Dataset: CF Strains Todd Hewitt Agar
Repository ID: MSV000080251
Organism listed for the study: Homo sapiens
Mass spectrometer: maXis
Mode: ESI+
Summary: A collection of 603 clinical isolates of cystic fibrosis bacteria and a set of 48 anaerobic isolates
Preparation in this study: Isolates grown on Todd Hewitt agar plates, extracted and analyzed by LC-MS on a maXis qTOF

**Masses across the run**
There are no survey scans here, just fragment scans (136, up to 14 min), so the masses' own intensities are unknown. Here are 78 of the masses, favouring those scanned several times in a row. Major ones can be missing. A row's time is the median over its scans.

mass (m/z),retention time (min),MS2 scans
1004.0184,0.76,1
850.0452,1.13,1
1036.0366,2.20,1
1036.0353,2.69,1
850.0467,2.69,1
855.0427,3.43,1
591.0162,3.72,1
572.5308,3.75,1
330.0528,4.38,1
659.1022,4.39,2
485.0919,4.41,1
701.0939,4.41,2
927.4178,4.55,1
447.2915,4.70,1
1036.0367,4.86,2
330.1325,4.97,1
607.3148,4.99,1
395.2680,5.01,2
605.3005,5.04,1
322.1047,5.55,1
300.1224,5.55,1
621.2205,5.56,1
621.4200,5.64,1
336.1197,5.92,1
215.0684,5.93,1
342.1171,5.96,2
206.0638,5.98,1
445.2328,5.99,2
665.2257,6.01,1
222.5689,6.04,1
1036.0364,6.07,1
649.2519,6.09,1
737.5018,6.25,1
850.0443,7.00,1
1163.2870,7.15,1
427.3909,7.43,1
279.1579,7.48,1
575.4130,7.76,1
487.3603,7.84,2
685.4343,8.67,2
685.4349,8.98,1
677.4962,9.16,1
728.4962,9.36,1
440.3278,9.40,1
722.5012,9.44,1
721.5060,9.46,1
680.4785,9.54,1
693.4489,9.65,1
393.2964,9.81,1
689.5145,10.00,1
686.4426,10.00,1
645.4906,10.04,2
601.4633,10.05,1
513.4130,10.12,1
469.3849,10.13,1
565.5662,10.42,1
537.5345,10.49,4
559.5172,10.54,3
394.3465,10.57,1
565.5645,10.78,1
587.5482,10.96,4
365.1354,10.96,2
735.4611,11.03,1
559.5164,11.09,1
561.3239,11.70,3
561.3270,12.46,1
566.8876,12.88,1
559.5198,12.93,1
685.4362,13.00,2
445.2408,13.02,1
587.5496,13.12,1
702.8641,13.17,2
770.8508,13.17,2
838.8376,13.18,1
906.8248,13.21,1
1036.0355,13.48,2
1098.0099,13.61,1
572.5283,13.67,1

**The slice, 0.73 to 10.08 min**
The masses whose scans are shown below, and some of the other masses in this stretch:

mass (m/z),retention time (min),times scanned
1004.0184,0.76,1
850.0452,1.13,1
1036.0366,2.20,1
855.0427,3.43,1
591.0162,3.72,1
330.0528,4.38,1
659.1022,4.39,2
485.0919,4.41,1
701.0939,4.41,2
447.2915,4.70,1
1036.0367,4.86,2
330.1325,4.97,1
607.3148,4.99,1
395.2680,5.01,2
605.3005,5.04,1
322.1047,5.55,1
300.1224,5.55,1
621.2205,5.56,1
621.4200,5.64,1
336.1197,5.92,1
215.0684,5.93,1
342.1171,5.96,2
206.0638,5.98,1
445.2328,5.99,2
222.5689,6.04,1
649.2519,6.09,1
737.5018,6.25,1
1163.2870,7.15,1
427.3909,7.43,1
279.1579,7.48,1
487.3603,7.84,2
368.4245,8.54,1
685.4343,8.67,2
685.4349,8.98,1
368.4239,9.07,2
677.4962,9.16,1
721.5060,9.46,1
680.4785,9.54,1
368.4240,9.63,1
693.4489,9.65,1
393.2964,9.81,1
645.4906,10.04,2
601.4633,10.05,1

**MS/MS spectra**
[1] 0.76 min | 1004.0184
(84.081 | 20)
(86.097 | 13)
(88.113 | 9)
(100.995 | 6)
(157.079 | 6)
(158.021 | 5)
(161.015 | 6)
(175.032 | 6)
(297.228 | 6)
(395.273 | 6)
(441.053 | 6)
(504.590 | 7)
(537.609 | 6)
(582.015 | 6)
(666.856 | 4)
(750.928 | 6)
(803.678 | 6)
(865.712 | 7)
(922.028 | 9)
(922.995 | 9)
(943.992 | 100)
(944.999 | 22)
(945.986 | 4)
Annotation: Precursor loses C2H4O2 to 943.992. No confident formula. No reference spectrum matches.

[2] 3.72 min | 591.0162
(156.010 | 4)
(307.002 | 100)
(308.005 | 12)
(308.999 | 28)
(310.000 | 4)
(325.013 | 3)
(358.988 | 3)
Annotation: The ion is C20H18Cl2N8NaO4S2+.

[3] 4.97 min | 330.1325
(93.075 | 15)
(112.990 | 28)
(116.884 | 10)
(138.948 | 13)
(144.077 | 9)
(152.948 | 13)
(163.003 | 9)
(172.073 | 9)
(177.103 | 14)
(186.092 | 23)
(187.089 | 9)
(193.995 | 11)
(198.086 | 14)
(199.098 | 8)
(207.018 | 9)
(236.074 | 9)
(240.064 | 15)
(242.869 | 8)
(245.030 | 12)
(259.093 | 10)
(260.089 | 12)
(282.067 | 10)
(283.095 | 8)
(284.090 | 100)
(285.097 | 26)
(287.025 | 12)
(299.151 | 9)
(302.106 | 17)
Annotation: Best ion formula, uncertain: C18H20NO5+.

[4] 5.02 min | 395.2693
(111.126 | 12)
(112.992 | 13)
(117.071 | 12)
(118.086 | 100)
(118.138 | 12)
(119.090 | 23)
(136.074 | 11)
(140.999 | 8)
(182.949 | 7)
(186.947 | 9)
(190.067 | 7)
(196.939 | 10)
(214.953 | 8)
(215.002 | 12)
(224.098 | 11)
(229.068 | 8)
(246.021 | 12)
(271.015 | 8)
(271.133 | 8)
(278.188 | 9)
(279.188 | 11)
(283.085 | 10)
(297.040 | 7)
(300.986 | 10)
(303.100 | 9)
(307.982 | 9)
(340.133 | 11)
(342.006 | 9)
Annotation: Best ion formula, uncertain: C25H35N2O2+.

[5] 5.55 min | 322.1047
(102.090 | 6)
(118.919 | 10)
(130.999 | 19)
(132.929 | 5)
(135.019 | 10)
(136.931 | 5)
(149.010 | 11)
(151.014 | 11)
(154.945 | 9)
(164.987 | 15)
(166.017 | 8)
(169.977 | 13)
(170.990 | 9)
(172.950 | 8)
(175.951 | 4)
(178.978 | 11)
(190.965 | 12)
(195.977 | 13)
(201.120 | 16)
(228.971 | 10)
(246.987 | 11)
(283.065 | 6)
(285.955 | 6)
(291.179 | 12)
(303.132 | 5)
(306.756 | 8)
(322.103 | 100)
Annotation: The ion is C17H17NNaO4+. Another ion of the same compound would help confirm this.

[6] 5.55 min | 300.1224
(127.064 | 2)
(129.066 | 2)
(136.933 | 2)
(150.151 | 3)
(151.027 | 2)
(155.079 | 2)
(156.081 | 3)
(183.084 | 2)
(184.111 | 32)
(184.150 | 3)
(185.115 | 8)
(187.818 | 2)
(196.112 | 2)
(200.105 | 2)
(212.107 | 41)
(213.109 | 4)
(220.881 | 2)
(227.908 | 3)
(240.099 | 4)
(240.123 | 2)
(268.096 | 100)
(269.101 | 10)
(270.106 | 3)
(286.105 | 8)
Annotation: Likely formula C17H17NO4 ([M+H]+, ion C17H18NO4+). (p = 0.96). Class: Coumarins and derivatives.
Ranked candidates for C17H17NO4 [M+H]+: COC(=O)c1cc2cc3c4c(c2oc1=O)CCCN4CCC3 (in silico) 20% | none of these 80%
Peak formulas, by exact mass: 184.111 C13H14N+ | 212.107 C14H14NO+ | 240.099 C15H14NO2+ | 268.096 C16H14NO3+ | 286.105 C16H16NO4+

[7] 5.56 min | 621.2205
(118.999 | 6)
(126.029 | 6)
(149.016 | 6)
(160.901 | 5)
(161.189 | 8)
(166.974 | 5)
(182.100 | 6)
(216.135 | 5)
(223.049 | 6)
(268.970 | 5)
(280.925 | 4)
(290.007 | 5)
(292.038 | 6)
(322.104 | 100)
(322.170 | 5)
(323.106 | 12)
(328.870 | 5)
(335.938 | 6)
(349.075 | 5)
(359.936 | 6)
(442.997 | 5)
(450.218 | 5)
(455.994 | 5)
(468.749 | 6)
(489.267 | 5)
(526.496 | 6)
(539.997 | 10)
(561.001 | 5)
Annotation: Elutes with scan 6, and the two masses fit one molecule, C17H17NO4, as [M+H]+ there and [2M+Na]+ here. So this ion is probably C34H34N2NaO8+.
Peak formulas, by exact mass: 182.100 C6H16NO5+ | 216.135 C12H19NNaO+ | 450.218 C32H29NNa+

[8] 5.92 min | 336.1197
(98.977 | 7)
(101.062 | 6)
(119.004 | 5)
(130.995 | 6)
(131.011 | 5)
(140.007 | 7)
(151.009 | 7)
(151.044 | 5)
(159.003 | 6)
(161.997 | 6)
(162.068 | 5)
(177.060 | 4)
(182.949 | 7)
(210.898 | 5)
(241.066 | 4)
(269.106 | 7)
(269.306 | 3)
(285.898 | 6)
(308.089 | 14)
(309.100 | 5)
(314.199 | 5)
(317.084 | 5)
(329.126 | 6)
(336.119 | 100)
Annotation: The ion is C18H19NNaO4+. Another ion of the same compound would help confirm this.

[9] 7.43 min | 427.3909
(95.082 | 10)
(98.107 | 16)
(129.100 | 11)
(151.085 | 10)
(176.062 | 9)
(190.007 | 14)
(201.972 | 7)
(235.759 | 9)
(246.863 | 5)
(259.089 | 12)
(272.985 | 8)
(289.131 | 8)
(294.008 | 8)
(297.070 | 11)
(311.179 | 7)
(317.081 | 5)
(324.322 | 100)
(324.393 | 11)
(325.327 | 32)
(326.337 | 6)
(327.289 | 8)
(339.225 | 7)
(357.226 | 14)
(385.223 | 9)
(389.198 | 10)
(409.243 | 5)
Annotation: The ion is C25H51N2O3+. A better scan would help confirm this. Some main peaks are unassigned, so the spectrum may be mixed.

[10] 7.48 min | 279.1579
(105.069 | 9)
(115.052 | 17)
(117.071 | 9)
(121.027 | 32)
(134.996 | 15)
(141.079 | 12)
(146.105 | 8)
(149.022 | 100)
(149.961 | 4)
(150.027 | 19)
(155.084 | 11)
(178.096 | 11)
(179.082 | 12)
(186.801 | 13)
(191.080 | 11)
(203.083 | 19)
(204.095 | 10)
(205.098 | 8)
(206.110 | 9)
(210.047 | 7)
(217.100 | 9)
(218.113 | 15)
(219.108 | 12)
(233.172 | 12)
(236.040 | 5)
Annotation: Likely formula C16H22O4 ([M+H]+, ion C16H23O4+). Some main peaks are unassigned, so the spectrum may be mixed.

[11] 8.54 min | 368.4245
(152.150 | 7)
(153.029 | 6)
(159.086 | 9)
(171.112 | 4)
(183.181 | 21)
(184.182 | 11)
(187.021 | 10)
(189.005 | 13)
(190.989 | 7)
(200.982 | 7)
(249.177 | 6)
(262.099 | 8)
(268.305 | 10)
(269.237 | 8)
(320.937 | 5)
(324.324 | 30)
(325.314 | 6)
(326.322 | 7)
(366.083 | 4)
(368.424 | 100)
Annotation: Best ion formula, uncertain: C25H54N+. A better scan would help confirm this.

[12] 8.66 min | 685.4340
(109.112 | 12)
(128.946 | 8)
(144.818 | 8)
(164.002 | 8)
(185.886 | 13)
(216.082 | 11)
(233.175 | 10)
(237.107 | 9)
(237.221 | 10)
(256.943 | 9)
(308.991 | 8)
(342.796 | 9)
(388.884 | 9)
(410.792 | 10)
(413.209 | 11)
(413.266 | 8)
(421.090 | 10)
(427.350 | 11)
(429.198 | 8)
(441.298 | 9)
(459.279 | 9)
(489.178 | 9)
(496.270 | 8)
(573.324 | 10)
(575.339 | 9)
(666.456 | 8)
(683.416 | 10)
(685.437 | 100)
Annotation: The ion is C42H63NaO4P+. Another ion of the same compound would help confirm this.

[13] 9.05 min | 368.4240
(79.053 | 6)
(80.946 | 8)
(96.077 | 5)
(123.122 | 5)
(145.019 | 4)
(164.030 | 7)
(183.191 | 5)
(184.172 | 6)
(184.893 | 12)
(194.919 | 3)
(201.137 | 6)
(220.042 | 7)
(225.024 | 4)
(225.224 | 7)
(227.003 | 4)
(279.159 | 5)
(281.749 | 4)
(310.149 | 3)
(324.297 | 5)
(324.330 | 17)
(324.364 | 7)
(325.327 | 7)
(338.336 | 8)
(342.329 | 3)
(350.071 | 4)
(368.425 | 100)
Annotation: Best ion formula, uncertain: C25H54N+. A better scan would help confirm this.

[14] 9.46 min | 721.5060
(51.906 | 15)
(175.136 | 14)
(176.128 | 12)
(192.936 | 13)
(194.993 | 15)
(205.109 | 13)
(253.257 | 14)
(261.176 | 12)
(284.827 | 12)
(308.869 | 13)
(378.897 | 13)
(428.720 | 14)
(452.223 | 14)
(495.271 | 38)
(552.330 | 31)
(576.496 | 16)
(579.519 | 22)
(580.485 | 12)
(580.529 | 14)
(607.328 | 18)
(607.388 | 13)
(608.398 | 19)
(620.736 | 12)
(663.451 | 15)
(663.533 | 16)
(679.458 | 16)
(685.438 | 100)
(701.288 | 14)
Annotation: Precursor loses C3H6 to 679.458, C2H8NO4P to 580.485. No confident formula. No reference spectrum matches.

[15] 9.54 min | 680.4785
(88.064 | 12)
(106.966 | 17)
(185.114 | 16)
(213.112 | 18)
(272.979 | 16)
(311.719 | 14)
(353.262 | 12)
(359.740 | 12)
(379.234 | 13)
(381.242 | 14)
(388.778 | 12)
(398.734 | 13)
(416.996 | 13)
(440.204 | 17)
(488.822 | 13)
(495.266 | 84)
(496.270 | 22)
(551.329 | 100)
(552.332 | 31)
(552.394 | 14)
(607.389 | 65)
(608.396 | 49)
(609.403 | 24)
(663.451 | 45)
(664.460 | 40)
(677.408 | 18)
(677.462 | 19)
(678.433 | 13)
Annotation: Tentatively Tris(2,4-di-tert-butylphenyl)phosphate, CC(C)(C)c1ccc(OP(=O)(Oc2ccc(C(C)(C)C)cc2C(C)(C)C)Oc2ccc(C(C)(C)C)cc2C(C)(C)C)c(C(C)(C)C)c1 (C42H63O4P, [M+NH4]+). (p = 0.55). Class: Organic phosphoric acids and derivatives.
Ranked candidates for C42H63O4P [M+NH4]+: Tris(2,4-di-tert-butylphenyl)phosphate, CC(C)(C)c1ccc(OP(=O)(Oc2ccc(C(C)(C)C)cc2C(C)(C)C)Oc2ccc(C(C)(C)C)cc2C(C)(C)C)c(C(C)(C)C)c1 55% | none of these 45%
Peak formulas, by exact mass: 495.266 C30H40O4P+ | 551.329 C34H48O4P+ | 607.389 C38H56O4P+ | 609.403 C38H58O4P+ | 663.451 C42H64O4P+

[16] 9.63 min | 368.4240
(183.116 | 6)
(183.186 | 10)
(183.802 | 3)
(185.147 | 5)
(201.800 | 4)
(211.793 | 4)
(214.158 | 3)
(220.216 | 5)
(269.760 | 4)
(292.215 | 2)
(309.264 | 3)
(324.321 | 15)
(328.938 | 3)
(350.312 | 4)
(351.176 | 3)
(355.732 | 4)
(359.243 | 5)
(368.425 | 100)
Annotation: Best ion formula, uncertain: C25H54N+. A better scan would help confirm this.

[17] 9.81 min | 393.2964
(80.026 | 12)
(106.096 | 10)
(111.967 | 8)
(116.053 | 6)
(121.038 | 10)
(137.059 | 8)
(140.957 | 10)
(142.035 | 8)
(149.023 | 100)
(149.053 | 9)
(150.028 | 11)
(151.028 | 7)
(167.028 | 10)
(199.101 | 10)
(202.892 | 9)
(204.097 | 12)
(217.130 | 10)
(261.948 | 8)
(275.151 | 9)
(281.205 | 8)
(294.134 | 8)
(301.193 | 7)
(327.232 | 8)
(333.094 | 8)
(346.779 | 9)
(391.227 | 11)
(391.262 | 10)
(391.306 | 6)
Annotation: The ion is C22H42NaO4+. A better scan would help confirm this.

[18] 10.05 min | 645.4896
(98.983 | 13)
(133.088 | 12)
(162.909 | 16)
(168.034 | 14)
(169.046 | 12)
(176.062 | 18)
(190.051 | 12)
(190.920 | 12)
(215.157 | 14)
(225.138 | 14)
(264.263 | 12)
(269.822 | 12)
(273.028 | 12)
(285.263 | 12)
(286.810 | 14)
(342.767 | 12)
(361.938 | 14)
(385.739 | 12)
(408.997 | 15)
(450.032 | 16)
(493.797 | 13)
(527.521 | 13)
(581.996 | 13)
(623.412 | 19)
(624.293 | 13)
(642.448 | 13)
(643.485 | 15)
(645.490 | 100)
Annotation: Best ion formula, uncertain: C34H70NaO9+. Another ion of the same compound would help confirm this. Some main peaks are unassigned, so the spectrum may be mixed.

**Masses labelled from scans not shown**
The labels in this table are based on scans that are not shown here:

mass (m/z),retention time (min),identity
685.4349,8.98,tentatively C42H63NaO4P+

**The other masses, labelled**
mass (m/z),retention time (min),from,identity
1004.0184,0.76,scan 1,unassigned
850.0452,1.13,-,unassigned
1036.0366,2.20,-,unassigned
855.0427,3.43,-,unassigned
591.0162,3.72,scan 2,probably C20H18Cl2N8NaO4S2+
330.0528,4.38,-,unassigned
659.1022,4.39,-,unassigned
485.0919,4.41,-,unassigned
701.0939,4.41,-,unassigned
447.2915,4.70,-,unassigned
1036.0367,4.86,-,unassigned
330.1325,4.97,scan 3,tentatively C18H20NO5+
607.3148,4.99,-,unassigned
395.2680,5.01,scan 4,tentatively C25H35N2O2+
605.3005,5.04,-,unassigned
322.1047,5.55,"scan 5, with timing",probably [M+Na]+ of the molecule that gives 300.1224 (C17H17NO4)
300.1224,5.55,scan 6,probably C17H17NO4 [M+H]+
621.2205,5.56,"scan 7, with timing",probably [2M+Na]+ of the molecule that gives 300.1224 (C17H17NO4)
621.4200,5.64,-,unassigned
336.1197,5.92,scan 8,probably C18H19NNaO4+
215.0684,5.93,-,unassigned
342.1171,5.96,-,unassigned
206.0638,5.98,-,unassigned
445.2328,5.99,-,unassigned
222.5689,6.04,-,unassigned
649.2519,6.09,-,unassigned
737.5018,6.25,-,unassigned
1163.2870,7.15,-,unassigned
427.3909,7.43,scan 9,probably C25H51N2O3+ (the spectrum may be mixed)
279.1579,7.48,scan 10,probably C16H22O4 [M+H]+ (the spectrum may be mixed)
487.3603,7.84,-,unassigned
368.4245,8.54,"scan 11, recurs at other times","tentatively C25H54N+ (perhaps background, or a peak's tail)"
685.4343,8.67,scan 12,probably C42H63NaO4P+
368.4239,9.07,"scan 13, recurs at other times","tentatively C25H54N+ (perhaps background, or a peak's tail)"
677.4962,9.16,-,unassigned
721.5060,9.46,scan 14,unassigned
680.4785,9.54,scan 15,"tentatively Tris(2,4-di-tert-butylphenyl)phosphate, C42H63O4P [M+NH4]+, usually a lab contaminant"
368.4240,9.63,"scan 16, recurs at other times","tentatively C25H54N+ (perhaps background, or a peak's tail)"
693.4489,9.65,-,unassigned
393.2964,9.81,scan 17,probably C22H42NaO4+
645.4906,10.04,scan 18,tentatively C34H70NaO9+ (the spectrum may be mixed)
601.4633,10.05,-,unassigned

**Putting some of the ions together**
- At 5.55 min, 3 masses probably come from one molecule, C17H17NO4: 300.1224 [M+H]+, 322.1047 [M+Na]+ and 621.2205 [2M+Na]+.